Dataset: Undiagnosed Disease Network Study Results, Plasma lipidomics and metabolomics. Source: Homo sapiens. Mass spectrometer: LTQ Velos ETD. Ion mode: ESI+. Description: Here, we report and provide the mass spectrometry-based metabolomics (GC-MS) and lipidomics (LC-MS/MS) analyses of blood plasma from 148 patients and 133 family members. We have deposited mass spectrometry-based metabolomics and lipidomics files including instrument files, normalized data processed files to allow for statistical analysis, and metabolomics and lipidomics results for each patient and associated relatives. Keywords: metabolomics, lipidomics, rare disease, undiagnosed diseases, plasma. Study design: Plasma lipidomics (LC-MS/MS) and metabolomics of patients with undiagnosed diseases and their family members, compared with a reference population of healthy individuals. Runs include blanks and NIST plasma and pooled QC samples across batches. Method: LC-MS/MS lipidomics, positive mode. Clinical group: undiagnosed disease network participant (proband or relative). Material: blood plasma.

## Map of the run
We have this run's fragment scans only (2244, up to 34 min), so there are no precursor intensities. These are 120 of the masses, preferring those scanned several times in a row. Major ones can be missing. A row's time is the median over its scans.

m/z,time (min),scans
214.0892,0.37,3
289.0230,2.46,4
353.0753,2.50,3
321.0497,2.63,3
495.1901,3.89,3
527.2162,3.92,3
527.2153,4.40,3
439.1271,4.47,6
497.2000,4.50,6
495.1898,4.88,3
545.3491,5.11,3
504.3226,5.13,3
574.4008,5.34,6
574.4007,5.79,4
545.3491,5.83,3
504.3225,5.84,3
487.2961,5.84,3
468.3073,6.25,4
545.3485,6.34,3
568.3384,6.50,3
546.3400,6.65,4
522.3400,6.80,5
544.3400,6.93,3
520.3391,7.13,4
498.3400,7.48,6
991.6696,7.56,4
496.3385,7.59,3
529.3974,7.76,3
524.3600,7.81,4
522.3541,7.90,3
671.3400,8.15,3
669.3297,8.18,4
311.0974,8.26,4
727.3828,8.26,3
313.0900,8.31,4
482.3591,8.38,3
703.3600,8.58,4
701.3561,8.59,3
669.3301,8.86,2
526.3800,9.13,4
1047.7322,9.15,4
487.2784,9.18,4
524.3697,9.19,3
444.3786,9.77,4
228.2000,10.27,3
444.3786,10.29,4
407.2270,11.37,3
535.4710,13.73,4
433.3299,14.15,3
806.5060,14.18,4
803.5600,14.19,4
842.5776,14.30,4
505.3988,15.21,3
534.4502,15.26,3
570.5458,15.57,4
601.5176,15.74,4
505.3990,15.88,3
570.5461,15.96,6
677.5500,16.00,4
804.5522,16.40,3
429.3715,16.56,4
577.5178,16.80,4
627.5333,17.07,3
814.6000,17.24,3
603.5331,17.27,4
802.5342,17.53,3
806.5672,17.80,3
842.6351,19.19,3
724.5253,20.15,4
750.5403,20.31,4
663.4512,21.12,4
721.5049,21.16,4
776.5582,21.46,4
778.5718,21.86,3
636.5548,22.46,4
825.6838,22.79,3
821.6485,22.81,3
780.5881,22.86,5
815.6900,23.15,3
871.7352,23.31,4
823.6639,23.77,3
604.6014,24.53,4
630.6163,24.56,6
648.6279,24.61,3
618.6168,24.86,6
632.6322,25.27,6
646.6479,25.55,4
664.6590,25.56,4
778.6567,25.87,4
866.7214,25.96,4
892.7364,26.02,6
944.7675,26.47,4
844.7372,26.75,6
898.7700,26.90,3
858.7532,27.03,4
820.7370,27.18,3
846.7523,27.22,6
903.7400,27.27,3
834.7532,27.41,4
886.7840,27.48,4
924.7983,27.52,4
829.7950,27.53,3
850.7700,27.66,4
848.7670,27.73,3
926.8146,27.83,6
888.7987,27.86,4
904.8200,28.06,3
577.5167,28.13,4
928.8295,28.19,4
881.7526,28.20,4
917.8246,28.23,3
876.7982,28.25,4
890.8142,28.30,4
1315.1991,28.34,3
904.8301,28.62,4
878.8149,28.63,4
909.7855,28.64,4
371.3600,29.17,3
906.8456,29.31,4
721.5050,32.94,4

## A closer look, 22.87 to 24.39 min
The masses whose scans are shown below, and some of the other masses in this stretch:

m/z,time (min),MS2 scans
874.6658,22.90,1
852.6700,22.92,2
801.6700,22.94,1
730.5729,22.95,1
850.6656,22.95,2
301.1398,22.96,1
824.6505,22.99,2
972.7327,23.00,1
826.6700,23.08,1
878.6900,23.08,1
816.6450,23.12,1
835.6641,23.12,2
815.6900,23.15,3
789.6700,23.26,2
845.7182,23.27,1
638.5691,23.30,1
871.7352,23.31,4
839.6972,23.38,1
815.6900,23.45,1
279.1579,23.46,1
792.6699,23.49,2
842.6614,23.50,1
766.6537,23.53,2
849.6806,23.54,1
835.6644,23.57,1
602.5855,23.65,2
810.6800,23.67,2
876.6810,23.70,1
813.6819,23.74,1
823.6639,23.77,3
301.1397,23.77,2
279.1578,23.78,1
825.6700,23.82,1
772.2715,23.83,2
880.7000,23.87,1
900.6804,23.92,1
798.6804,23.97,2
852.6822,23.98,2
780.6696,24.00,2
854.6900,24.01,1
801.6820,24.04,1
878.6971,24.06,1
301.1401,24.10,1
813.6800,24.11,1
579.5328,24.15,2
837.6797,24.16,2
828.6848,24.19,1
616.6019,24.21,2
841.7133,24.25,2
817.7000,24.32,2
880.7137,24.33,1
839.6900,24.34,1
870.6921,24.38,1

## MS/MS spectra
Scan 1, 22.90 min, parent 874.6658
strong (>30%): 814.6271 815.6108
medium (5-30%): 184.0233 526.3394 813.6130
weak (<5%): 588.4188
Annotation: Best ion formula, uncertain: C52H93NO7P+. This scan alone may not settle the call.

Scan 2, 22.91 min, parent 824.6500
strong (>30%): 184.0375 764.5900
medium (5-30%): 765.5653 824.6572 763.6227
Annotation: Ion C48H91NO7P+, likely [M+H]+ of C48H90NO7P; structure open. This scan alone may not settle the call.
Peaks:
- 184.0375: C4H11NO5P+
- 824.6572: C48H91NO7P+ (precursor)

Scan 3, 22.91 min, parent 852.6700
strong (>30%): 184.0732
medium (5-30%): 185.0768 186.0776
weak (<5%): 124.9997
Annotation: A weak lead: PC O-42:5, C50H92NO7P, [M+H]+. What was isolated is the M+2 isotope of that ion.

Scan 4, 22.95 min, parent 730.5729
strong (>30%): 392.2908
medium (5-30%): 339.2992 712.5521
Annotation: Ion formula C41H81NO7P+; adduct and structure open. Class: Glycerophospholipids.
Peaks:
- 392.2908: C20H43NO4P+

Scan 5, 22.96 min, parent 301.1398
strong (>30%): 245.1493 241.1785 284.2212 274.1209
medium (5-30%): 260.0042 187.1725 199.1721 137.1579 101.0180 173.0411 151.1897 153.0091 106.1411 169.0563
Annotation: No confident formula. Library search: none.

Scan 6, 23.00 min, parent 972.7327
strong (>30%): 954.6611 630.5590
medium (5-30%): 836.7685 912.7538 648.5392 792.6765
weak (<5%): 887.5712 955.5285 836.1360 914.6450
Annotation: Best ion formula, uncertain: C54H102NO13+. This scan alone may not settle the call.

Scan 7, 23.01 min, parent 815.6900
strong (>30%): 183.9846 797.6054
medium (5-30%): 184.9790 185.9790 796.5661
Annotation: Best ion formula, uncertain: C47H94N2O6P+. What was isolated is the M+2 isotope of that ion.

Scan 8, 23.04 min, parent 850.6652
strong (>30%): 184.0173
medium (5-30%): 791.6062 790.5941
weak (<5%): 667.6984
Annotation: Ion formula C50H93NO7P+; adduct and structure open. This scan alone may not settle the call.

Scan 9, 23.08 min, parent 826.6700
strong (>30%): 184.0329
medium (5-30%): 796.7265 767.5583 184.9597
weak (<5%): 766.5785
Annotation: Best ion formula, uncertain: C48H93NO7P+. This scan alone may not settle the call. Some main peaks are unassigned, so the spectrum may be mixed.

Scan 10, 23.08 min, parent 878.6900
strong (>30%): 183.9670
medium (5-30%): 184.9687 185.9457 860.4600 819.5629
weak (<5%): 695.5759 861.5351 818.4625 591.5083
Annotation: Best ion formula, uncertain: C52H95NO7P+. What was isolated is the M+2 isotope of that ion.

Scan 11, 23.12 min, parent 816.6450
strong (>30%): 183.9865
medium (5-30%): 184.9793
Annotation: Best ion formula, uncertain: C46H91NO8P+. This scan alone may not settle the call.

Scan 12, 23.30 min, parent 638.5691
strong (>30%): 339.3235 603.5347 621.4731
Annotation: Best ion formula, uncertain: C39H76NO5+.

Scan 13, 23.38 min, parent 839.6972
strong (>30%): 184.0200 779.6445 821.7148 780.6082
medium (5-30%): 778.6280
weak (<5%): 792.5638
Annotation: Best ion formula, uncertain: C49H96N2O6P+. This scan alone may not settle the call.

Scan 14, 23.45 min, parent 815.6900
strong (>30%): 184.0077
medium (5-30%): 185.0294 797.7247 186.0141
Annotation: A weak lead: SM 42:2;O2, C47H93N2O6P, [M+H]+. What was isolated is the M+2 isotope of that ion.

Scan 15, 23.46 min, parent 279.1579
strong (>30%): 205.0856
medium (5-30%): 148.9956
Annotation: Ion C16H23O4+, likely [M+H]+ of C16H22O4; structure open.
Peaks:
- 205.0856: C12H13O3+

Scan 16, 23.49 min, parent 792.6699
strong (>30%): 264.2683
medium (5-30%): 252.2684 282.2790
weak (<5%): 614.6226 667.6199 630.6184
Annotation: Likely the lipid HexCer 42:2;O2 (C48H91NO8, [M+H-H2O]+).
Peaks:
- 252.2684: C17H34N+
- 264.2683: C18H34N+
- 282.2790: C18H36NO+
- 614.6226: C42H80NO+

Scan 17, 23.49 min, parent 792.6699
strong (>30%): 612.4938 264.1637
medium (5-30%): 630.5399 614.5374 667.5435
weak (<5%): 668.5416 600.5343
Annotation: Ion formula C48H90NO7+; adduct and structure open. This scan alone may not settle the call.

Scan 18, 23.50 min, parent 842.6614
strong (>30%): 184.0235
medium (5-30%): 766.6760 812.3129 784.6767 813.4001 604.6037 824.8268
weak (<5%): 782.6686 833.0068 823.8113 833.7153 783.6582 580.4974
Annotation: Best ion formula, uncertain: C48H93NO8P+.
Peaks:
- 184.0235: C7H6NO5+
- 604.6037: C40H78NO2+

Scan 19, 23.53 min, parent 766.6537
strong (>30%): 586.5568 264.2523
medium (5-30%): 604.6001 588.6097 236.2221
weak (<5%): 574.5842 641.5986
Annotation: Likely the lipid HexCer 40:1;O2 (C46H89NO8, [M+H-H2O]+).
Peaks:
- 586.5568: C39H72NO2+
- 604.6001: C40H78NO2+

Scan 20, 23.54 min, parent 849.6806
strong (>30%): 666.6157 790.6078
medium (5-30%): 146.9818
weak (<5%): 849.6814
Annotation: Lipid SM 43:2;O2 (C48H95N2O6P, [M+Na]+); chains and positions are not fixed.
Peaks:
- 146.9818: C2H5NaO4P+
- 790.6078: C45H86NNaO6P+
- 849.6814: C48H95N2NaO6P+ (precursor)

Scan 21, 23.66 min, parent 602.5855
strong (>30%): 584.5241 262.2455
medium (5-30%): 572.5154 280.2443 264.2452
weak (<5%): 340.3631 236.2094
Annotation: Ion formula C40H76NO2+; adduct and structure open. This scan alone may not settle the call. Some main peaks are unassigned, so the spectrum may be mixed.

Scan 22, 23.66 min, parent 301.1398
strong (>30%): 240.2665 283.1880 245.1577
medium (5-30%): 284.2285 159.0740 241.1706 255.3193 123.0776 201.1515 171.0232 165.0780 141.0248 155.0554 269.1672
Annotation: Ion formula C16H22NaO4+; adduct and structure open. Another ion of the same compound would help confirm this.

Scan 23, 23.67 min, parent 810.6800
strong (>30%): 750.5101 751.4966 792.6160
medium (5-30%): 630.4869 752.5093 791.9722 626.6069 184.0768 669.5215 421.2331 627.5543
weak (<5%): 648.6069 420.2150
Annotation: Best ion formula, uncertain: C48H92NO8+. This scan alone may not settle the call. Some main peaks are unassigned, so the spectrum may be mixed.

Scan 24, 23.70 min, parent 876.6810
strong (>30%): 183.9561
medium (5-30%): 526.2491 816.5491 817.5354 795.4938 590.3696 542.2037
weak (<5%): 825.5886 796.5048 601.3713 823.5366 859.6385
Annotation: Best ion formula, uncertain: C52H95NO7P+. This scan alone may not settle the call.

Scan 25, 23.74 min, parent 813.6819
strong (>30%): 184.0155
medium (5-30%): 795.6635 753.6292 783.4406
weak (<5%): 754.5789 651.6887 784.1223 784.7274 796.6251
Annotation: Best ion formula, uncertain: C47H94N2O6P+. This scan alone may not settle the call.
Peaks:
- 184.0155: C7H7NO3P+

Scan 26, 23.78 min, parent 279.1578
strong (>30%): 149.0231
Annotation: Ion C16H23O4+, likely [M+H]+ of C16H22O4; structure open. Class: Benzene and substituted derivatives.
Ranked candidates for C16H22O4 [M+H]+:
- 0.27 Dibutyl phthalate, CCCCOC(=O)c1ccccc1C(=O)OCCCC
- 0.04 Diisobutyl phthalate, CC(C)COC(=O)c1ccccc1C(=O)OCC(C)C
- 0.04 Octyl hydrogen phthalate, CCCCCCCCOC(=O)c1ccccc1C(=O)O
- 0.65 none of these
Peaks:
- 149.0231: C8H5O3+

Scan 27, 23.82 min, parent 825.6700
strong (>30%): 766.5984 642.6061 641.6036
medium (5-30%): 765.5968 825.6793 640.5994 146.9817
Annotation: Best ion formula, uncertain: C46H93N2NaO6P+. What was isolated is the M+2 isotope of that ion.

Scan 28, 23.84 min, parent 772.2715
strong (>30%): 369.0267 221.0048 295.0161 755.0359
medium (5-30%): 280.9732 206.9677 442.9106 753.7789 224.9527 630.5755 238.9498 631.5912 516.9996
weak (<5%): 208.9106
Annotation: Likely siloxane background ion. This scan alone may not settle the call.

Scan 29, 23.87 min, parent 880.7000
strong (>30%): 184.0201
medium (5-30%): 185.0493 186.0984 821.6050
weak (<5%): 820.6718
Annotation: Best ion formula, uncertain: C52H97NO7P+. What was isolated is the M+2 isotope of that ion.

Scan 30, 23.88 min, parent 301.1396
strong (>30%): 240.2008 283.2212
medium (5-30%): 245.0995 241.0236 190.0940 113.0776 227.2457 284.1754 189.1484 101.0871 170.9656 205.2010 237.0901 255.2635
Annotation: Best ion formula, uncertain: C16H22NaO4+. Another ion of the same compound would help confirm this.

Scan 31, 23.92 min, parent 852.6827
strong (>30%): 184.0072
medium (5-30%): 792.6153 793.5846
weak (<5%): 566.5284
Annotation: Ion formula C50H95NO7P+; adduct and structure open. Class: Glycerophospholipids. This scan alone may not settle the call.

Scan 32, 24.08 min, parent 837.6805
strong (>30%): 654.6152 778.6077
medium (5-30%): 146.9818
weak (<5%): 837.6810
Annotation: Likely the lipid SM 42:1;O2 (C47H95N2O6P, [M+Na]+).
Peaks:
- 146.9818: C2H5NaO4P+
- 654.6152: C42H81NNaO2+
- 778.6077: C44H86NNaO6P+
- 837.6810: C47H95N2NaO6P+ (precursor)

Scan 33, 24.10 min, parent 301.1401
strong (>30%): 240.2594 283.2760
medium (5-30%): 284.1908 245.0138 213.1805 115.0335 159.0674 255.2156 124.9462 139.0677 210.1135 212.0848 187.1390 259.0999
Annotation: Ion formula C16H22NaO4+; adduct and structure open. Another ion of the same compound would help confirm this.

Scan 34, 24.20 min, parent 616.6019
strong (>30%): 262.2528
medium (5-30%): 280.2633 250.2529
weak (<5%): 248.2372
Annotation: Ion formula C41H78NO2+; adduct and structure open. Class: Fatty Acyls.
Peaks:
- 248.2372: C17H30N+
- 250.2529: C17H32N+
- 262.2528: C18H32N+
- 280.2633: C18H34NO+

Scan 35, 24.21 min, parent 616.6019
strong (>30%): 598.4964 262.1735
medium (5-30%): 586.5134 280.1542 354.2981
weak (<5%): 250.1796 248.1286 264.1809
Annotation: Ion formula C41H78NO2+; adduct and structure open. This scan alone may not settle the call.

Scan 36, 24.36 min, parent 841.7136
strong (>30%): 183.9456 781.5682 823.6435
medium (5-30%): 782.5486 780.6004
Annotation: Best ion formula, uncertain: C49H98N2O6P+. This scan alone may not settle the call. Some main peaks are unassigned, so the spectrum may be mixed.

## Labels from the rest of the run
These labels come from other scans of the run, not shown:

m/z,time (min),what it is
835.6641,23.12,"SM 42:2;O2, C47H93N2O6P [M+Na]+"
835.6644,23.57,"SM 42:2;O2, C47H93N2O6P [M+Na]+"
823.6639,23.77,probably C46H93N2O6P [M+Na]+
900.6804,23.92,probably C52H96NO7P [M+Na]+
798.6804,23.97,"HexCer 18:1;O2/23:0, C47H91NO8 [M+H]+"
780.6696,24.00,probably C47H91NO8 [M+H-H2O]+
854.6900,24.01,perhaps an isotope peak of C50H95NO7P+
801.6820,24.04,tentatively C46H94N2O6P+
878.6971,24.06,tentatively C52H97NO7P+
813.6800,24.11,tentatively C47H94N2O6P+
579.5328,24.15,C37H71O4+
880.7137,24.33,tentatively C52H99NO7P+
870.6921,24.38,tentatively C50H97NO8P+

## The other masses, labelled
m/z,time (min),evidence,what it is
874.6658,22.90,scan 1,tentatively C52H93NO7P+
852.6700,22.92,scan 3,perhaps an isotope peak of C50H93NO7P+
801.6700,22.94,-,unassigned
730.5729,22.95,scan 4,C41H81NO7P+
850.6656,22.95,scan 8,probably C50H93NO7P+
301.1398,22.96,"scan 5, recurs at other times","unassigned (perhaps background, or a peak's tail)"
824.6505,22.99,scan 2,probably C48H90NO7P [M+H]+
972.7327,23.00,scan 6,tentatively C54H102NO13+
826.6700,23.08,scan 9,tentatively C48H93NO7P+ (the spectrum may be mixed)
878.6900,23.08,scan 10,perhaps an isotope peak of C52H95NO7P+
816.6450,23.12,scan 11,tentatively C46H91NO8P+
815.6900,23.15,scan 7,perhaps an isotope peak of C47H94N2O6P+
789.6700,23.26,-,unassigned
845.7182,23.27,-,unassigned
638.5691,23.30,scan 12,tentatively C39H76NO5+
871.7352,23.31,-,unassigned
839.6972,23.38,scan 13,tentatively C49H96N2O6P+
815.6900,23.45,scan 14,perhaps an isotope peak of C47H94N2O6P+
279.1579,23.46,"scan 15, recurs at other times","probably C16H22O4 [M+H]+ (perhaps background, or a peak's tail)"
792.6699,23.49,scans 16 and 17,"likely HexCer 42:2;O2, C48H91NO8 [M+H-H2O]+"
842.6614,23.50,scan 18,tentatively C48H93NO8P+
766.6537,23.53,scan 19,"likely HexCer 40:1;O2, C46H89NO8 [M+H-H2O]+"
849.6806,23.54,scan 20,"SM 43:2;O2, C48H95N2O6P [M+Na]+"
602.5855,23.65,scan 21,probably C40H76NO2+ (the spectrum may be mixed)
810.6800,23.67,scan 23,tentatively C48H92NO8+ (the spectrum may be mixed)
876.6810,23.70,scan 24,tentatively C52H95NO7P+
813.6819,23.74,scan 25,tentatively C47H94N2O6P+
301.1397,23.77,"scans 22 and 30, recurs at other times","probably C16H22NaO4+ (perhaps background, or a peak's tail)"
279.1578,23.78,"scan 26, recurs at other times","probably C16H22O4 [M+H]+ (perhaps background, or a peak's tail)"
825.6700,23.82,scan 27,perhaps an isotope peak of C46H93N2NaO6P+
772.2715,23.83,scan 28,probably a siloxane background ion
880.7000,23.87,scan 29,perhaps an isotope peak of C52H97NO7P+
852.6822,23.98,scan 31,probably C50H95NO7P+
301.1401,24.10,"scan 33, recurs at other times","probably C16H22NaO4+ (perhaps background, or a peak's tail)"
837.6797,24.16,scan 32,"likely SM 42:1;O2, C47H95N2O6P [M+Na]+"
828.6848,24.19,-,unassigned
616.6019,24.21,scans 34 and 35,C41H78NO2+
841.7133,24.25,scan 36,tentatively C49H98N2O6P+ (the spectrum may be mixed)
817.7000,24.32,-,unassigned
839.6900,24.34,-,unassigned